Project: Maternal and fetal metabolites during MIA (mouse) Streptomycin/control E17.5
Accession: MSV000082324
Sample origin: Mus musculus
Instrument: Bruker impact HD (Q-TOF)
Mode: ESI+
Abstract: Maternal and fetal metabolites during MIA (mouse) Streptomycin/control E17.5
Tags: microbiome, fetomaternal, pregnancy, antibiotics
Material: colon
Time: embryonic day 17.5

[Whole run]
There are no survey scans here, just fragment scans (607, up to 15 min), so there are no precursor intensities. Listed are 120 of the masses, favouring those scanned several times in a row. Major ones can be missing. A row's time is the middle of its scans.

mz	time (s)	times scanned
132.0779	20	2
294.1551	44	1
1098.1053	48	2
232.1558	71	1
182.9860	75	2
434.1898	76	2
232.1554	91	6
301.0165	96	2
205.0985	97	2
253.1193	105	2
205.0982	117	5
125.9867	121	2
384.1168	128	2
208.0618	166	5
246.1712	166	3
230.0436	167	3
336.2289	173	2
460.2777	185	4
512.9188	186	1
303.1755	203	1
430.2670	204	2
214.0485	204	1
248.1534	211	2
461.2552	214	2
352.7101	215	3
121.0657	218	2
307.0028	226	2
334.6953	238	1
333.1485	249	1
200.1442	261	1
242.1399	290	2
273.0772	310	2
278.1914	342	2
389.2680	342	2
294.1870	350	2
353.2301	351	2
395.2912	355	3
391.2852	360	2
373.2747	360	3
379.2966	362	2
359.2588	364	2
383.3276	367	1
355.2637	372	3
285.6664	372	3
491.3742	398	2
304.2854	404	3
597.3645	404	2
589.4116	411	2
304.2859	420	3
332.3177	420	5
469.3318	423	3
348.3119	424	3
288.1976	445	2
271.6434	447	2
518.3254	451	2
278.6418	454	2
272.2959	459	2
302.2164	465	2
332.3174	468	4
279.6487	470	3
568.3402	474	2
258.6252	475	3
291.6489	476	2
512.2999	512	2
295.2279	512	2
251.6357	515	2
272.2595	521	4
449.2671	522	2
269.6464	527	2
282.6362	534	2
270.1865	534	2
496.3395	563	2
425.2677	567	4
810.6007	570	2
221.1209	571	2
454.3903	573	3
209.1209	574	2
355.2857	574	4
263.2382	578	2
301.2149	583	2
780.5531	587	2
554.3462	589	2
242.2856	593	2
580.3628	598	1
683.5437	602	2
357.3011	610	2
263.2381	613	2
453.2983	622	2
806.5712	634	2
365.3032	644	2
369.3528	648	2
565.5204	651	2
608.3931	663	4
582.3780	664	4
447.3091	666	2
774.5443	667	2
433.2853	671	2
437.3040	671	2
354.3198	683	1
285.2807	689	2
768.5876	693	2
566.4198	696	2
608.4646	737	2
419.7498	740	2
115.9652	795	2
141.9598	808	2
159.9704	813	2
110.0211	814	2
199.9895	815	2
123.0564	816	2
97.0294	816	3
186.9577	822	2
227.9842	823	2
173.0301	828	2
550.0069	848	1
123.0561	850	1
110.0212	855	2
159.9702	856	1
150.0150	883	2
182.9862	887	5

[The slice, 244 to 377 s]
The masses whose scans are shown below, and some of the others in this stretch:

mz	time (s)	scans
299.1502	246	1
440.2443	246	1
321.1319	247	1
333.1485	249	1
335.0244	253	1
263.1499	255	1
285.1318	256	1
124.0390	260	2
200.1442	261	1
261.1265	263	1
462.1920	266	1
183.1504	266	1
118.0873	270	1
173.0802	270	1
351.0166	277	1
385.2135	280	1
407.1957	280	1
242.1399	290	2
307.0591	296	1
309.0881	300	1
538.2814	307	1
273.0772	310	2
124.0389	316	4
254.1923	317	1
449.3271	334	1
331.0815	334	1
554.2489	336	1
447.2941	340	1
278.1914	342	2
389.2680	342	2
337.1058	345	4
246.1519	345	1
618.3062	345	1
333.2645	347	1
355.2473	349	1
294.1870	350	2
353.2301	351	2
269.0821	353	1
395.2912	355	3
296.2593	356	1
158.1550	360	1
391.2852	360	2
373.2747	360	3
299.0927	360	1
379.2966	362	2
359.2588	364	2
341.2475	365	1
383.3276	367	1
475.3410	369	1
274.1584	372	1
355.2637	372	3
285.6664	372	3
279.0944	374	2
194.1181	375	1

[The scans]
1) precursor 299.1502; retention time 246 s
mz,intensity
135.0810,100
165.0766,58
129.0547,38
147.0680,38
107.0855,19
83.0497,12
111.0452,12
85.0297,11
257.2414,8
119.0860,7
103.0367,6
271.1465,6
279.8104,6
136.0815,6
Likely formula C15H22O6 ([M+H]+, ion C15H23O6+).
Annotated peaks: 83.0497 = C5H7O+; 85.0297 = C4H5O2+; 107.0855 = C8H11+ loss of C7H12O6; 111.0452 = C6H7O2+ loss of C9H16O4; 119.0860 = C9H11+ loss of C6H12O6; 129.0547 = C6H9O3+ loss of C9H14O3; 135.0810 = C9H11O+ loss of C6H12O5; 165.0766 = C6H13O5+ loss of C9H10O
Candidates for C15H22O6 [M+H]+, with the chance of each: Cc1ccc(C2OCC(O)C(C(O)C(O)CO)O2)cc1C 8%; Cc1ccc(C2OC(CO)C(O)C(C(O)CO)O2)cc1C 8%; Cc1ccc(C2OCC(O)C(C(O)C(O)CO)O2)c(C)c1 6%; not listed 78%

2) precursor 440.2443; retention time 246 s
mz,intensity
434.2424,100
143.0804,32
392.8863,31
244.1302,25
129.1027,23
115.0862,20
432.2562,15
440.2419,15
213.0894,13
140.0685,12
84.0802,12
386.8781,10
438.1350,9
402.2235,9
By mass alone: 115.0862 C5H11N2O+, 84.0802 C5H10N+.

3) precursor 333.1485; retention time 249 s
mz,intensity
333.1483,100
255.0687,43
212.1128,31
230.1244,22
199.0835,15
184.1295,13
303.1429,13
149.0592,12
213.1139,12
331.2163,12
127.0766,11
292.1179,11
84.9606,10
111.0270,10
Formula candidates: C14H25N2O5S+, score 0.25.

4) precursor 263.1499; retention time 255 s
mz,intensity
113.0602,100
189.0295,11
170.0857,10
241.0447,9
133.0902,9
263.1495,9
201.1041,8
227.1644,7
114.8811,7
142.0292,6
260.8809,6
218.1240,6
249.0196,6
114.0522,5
Formula candidates: C13H19N4O2+, score 0.16.

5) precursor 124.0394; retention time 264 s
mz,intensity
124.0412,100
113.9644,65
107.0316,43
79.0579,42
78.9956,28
Best ion formula, uncertain: C6H6NO2+.

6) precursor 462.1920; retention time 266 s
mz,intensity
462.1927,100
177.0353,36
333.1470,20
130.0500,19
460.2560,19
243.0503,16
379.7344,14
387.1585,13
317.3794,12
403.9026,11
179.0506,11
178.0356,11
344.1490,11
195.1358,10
Unknown.

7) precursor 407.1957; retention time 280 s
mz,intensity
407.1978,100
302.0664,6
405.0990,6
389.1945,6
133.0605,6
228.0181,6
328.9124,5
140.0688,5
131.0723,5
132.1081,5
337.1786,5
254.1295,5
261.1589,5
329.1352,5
Best ion formula, uncertain: C22H28N2NaO4+. This ion alone may not settle the call.

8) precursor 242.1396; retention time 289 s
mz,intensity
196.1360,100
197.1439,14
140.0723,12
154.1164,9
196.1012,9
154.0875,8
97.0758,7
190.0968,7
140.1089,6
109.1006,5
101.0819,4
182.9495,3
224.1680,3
Likely formula C12H19NO4 ([M+H]+, ion C12H20NO4+).
Annotated peaks: 109.1006 = C8H13+ loss of C4H7NO4; 140.0723 = C7H10NO2+ loss of C5H10O2; 140.1089 = C8H14NO+ loss of C4H6O3; 154.0875 = C8H12NO2+ loss of C4H8O2; 196.1360 = C11H18NO2+ loss of CH2O2

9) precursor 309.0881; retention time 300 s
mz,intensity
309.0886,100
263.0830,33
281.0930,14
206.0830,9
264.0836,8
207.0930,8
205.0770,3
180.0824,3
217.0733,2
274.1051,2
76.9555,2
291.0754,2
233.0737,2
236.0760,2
Likely formula C17H12N2O4 ([M+H]+, ion C17H13N2O4+). Likely class: Harmala alkaloids.
Annotated peaks: 180.0824 = C13H10N+ loss of C4H3NO4; 205.0770 = C14H9N2+ loss of C3H4O4; 207.0930 = C14H11N2+ loss of C3H2O4; 233.0737 = C15H9N2O+ loss of C2H4O3; 263.0830 = C16H11N2O2+ loss of CH2O2; 281.0930 = C16H13N2O3+ loss of CO; 309.0886 = precursor
Candidates for C17H12N2O4 [M+H]+, with the chance of each: Flazin, O=C(O)c1cc2c([nH]c3ccccc32)c(-c2ccc(CO)o2)n1 52%; not listed 48%

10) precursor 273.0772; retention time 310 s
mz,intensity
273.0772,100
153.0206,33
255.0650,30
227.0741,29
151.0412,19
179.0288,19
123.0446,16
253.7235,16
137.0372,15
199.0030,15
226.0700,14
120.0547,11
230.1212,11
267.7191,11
Composition C15H13O5+; not identified further.

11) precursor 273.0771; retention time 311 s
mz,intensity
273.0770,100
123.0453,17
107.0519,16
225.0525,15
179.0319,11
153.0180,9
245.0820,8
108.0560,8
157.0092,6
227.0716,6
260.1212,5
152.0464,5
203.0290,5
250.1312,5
Likely formula C15H12O5 ([M+H]+, ion C15H13O5+).

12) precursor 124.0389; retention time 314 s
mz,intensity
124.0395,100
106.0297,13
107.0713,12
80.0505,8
Likely formula C6H5NO2 ([M+H]+, ion C6H6NO2+).
Annotated peaks: 80.0505 = C5H6N+ loss of CO2; 106.0297 = C6H4NO+ loss of H2O; 124.0395 = precursor
Candidates for C6H5NO2 [M+H]+, with the chance of each: nicotinic acid, O=C(O)c1cccnc1 38%; Isonicotinic acid, O=C(O)c1ccncc1 12%; 2-hydroxy-4-iminocyclohexa-2,5-dien-1-one, N=C1C=CC(=O)C(O)=C1 4%; not listed 46%

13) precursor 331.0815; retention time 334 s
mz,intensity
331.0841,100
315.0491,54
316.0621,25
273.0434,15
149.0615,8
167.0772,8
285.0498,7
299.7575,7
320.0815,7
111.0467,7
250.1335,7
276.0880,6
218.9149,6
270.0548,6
Composition C17H15O7+; not identified further.

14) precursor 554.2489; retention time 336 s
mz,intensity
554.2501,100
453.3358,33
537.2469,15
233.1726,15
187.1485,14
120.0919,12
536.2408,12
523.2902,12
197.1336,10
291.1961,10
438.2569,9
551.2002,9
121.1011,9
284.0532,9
Mass differences fit H2O to 536.2408.

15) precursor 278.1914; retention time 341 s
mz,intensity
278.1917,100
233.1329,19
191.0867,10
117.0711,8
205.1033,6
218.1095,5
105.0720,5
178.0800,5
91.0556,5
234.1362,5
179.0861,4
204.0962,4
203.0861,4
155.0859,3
Composition C20H24N+; not identified further. Likely class: Dibenzocycloheptenes.
Annotated peaks: 91.0556 = C7H7+ loss of C13H17N; 117.0711 = C9H9+ loss of C11H15N; 155.0859 = C12H11+ loss of C8H13N; 179.0861 = C14H11+ loss of C6H13N; 191.0867 = C15H11+ loss of C5H13N; 205.1033 = C16H13+ loss of C4H11N; 233.1329 = C18H17+ loss of C2H7N; 278.1917 = precursor

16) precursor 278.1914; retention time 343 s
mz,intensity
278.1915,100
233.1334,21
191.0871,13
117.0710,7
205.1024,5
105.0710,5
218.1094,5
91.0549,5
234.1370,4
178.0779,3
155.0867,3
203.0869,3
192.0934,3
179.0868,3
Level 2: Amitriptyline | C20H23N | [M+H]+ | CN(C)CCC=C1c2ccccc2CCc2ccccc21.
Annotated peaks: 91.0549 = C7H7+ benzyl/tropylium; 105.0710 = C8H9+ loss of C12H15N; 117.0710 = C9H9+ loss of C11H15N; 155.0867 = C12H11+ loss of C8H13N; 179.0868 = C14H11+ loss of C6H13N; 191.0871 = C15H11+ loss of C5H13N; 205.1024 = C16H13+ loss of C4H11N; 233.1334 = C18H17+ loss of C2H7N; 278.1915 = precursor

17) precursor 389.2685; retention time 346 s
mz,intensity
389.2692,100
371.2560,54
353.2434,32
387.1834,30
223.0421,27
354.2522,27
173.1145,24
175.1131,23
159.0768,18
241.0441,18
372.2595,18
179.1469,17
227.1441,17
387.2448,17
Best ion formula, uncertain: C24H37O4+. Much of the strong signal is not assigned to this ion.

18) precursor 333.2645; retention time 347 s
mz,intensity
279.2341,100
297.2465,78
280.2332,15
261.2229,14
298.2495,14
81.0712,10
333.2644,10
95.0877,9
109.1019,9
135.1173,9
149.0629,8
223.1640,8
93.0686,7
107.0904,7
Likely formula C18H36O5 ([M+H]+, ion C18H37O5+). Likely class: Fatty Acyls.
Annotated peaks: 81.0712 = C6H9+; 109.1019 = C8H13+; 135.1173 = C10H15+; 261.2229 = C18H29O+; 279.2341 = C18H31O2+ loss of 3 H2O; 297.2465 = C18H33O3+ loss of 2 H2O; 333.2644 = precursor

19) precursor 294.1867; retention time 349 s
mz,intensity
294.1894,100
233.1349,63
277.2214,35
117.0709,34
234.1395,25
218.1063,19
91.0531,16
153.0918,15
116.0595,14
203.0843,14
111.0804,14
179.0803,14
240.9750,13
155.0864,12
Tentatively Amitriptylinoxide, C[N+](C)([O-])CCC=C1c2ccccc2CCc2ccccc21 (C20H23NO, [M+H]+).

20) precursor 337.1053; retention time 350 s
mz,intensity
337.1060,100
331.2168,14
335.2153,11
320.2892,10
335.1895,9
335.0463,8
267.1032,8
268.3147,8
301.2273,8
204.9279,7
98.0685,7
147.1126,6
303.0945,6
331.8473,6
By mass alone: 147.1126 C6H15N2O2+.

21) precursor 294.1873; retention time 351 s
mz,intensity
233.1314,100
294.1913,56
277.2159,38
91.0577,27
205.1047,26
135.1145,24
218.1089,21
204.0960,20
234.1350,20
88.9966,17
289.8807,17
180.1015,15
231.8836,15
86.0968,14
By mass alone: 86.0968 C5H12N+.

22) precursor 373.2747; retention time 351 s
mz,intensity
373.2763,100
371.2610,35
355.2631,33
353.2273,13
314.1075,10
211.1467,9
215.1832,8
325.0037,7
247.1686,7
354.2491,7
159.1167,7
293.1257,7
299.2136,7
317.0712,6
Best ion formula, uncertain: C24H37O3+.

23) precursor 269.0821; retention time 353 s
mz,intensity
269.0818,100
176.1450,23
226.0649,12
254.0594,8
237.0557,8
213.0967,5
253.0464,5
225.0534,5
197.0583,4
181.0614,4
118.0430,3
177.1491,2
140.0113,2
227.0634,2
Composition C16H13O4+; not identified further.

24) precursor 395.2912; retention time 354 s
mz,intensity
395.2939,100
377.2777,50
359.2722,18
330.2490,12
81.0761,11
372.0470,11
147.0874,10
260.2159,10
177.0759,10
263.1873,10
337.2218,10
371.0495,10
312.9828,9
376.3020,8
Mass differences fit 2 H2O to 359.2722.

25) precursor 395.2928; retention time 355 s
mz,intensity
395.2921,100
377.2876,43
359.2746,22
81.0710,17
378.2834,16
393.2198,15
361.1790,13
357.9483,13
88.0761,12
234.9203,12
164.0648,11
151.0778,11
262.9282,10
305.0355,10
Mass differences fit 2 H2O to 359.2746. By mass alone: 88.0761 C4H10NO+, 81.0710 C6H9+.

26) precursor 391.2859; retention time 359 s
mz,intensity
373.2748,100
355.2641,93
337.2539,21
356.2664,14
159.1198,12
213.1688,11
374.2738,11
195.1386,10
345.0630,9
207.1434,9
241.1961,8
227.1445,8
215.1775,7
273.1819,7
Likely formula C24H38O4 ([M+H]+, ion C24H39O4+). Likely class: Steroids and steroid derivatives.
Annotated peaks: 195.1386 = C12H19O2+ loss of C12H20O2; 241.1961 = C18H25+ loss of C6H14O4; 337.2539 = C24H33O+ loss of 3 H2O; 355.2641 = C24H35O2+ loss of 2 H2O; 373.2748 = C24H37O3+ loss of H2O

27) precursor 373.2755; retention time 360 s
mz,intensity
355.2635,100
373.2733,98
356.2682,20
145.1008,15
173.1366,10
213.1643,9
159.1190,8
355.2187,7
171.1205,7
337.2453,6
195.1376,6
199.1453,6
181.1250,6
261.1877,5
Appears at about the same time as scan 26, and the two masses fit one molecule, C24H38O4, as [M+H]+ there and [M+H-H2O]+ here. So this ion is probably C24H37O3+.
Annotated peaks: 159.1190 = C12H15+; 181.1250 = C11H17O2+ loss of C13H20O; 213.1643 = C16H21+ loss of C8H16O3; 261.1877 = C17H25O2+ loss of C7H12O; 355.2635 = C24H35O2+ loss of H2O; 373.2733 = precursor

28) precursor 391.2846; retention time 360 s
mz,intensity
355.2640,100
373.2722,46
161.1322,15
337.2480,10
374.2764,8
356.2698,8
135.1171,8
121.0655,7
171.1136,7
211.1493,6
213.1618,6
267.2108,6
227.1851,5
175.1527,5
Composition C24H39O4+; not identified further.
Annotated peaks: 121.0655 = C8H9O+; 135.1171 = C10H15+; 211.1493 = C16H19+; 355.2640 = C24H35O2+ loss of 2 H2O

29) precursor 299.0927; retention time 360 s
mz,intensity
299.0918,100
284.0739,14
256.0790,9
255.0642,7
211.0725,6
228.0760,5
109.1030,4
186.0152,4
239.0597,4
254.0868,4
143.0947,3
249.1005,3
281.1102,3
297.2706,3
Best ion formula, uncertain: C17H15O5+.

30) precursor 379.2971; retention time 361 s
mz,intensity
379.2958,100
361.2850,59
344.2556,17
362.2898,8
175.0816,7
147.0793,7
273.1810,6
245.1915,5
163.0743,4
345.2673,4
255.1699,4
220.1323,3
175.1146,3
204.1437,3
Best ion formula, uncertain: C22H39N2O3+. A better scan would help confirm this.
Annotated peaks: 245.1915 = C17H25O+ loss of C5H14N2O2; 255.1699 = C13H23N2O3+ loss of C9H16; 361.2850 = C22H37N2O2+ loss of H2O; 379.2958 = precursor

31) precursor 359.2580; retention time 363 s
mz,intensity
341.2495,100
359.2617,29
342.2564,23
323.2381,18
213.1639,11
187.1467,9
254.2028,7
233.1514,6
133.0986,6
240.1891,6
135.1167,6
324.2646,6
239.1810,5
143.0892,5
Composition C23H35O3+; not identified further.
Annotated peaks: 135.1167 = C10H15+; 213.1639 = C16H21+ loss of C7H14O3; 239.1810 = C18H23+ loss of C5H12O3; 323.2381 = C23H31O+ loss of 2 H2O; 341.2495 = C23H33O2+ loss of H2O; 359.2617 = precursor

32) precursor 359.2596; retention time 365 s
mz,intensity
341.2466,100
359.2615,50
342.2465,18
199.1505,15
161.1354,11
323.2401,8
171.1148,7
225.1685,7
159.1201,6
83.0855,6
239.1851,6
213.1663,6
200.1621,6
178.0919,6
Likely formula C23H34O3 ([M+H]+, ion C23H35O3+).

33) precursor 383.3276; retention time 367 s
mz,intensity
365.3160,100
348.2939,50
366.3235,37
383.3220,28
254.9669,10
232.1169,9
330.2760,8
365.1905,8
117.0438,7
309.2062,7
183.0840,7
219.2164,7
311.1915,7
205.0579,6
Likely formula C22H42N2O3 ([M+H]+, ion C22H43N2O3+).
Annotated peaks: 348.2939 = C22H38NO2+ loss of H2O + NH3; 365.3160 = C22H41N2O2+ loss of H2O

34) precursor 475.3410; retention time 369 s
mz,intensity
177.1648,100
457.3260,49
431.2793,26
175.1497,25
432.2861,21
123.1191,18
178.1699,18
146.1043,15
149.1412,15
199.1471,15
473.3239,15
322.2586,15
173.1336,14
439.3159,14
Best ion formula, uncertain: C29H47O5+.

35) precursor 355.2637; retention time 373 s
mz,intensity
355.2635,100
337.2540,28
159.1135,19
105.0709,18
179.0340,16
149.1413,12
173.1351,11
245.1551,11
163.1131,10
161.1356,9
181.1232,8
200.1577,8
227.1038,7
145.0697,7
Best ion formula, uncertain: C24H35O2+.

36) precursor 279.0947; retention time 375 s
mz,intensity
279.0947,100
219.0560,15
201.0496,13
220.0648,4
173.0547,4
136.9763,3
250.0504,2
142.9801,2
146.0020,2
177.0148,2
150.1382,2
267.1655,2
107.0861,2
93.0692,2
Best ion formula, uncertain: C18H16OP+.

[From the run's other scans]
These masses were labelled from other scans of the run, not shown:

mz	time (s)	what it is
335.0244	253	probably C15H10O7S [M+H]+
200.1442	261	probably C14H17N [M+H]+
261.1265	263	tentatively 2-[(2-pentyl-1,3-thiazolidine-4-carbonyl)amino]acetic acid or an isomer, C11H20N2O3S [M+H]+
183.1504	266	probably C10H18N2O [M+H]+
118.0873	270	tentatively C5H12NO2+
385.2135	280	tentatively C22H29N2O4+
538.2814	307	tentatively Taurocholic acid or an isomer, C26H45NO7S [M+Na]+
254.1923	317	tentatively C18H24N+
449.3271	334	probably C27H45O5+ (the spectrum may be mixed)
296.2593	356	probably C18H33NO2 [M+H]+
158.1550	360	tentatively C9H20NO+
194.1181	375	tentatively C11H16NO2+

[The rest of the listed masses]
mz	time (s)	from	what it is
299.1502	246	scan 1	probably C15H22O6 [M+H]+
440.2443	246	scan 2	unassigned
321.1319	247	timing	probably [M+Na]+ of the molecule that gives 299.1502 (C15H22O6)
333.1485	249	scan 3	unassigned
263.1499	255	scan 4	unassigned
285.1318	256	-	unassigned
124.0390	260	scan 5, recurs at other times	tentatively C6H6NO2+ (perhaps background, or a peak's tail)
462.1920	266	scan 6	unassigned
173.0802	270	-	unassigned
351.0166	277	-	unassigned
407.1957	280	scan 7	tentatively C22H28N2NaO4+
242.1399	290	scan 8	probably C12H19NO4 [M+H]+
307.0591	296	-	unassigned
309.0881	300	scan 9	probably C17H12N2O4 [M+H]+
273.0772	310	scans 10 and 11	probably C15H12O5 [M+H]+
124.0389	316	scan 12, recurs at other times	probably C6H5NO2 [M+H]+ (perhaps background, or a peak's tail)
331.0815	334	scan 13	probably C17H15O7+
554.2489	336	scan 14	unassigned
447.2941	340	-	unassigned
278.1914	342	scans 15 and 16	putatively Amitriptyline, C20H23N [M+H]+
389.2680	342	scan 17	tentatively C24H37O4+ (the spectrum may be mixed)
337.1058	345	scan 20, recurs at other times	unassigned (perhaps background, or a peak's tail)
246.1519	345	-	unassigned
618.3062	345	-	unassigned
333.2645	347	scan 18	probably C18H36O5 [M+H]+
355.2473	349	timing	probably [M+Na]+ of the molecule that gives 333.2645 (C18H36O5)
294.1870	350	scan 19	tentatively Amitriptylinoxide, C20H23NO [M+H]+
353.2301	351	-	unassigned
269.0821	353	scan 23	probably C16H13O4+
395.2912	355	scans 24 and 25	unassigned
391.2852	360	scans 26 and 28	probably C24H38O4 [M+H]+
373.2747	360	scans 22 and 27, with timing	probably [M+H-H2O]+ of the molecule that gives 391.2852 (C24H38O4)
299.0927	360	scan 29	tentatively C17H15O5+
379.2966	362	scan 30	tentatively C22H39N2O3+
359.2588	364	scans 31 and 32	probably C23H34O3 [M+H]+
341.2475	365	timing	probably [M+H-H2O]+ of the molecule that gives 359.2588 (C23H34O3)
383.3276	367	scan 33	probably C22H42N2O3 [M+H]+
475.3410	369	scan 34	tentatively C29H47O5+
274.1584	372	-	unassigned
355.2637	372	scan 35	tentatively C24H35O2+
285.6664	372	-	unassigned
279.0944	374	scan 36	tentatively C18H16OP+

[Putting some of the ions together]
- At 246 s, 2 masses probably come from one molecule, C15H22O6: 299.1502 [M+H]+ and 321.1319 [M+Na]+.
- At 347 s, 2 masses probably come from one molecule, C18H36O5: 333.2645 [M+H]+ and 355.2473 [M+Na]+.
- At 360 s, 2 masses probably come from one molecule, C24H38O4: 391.2852 [M+H]+ and 373.2747 [M+H-H2O]+.
- At 364 s, 2 masses probably come from one molecule, C23H34O3: 359.2588 [M+H]+ and 341.2475 [M+H-H2O]+.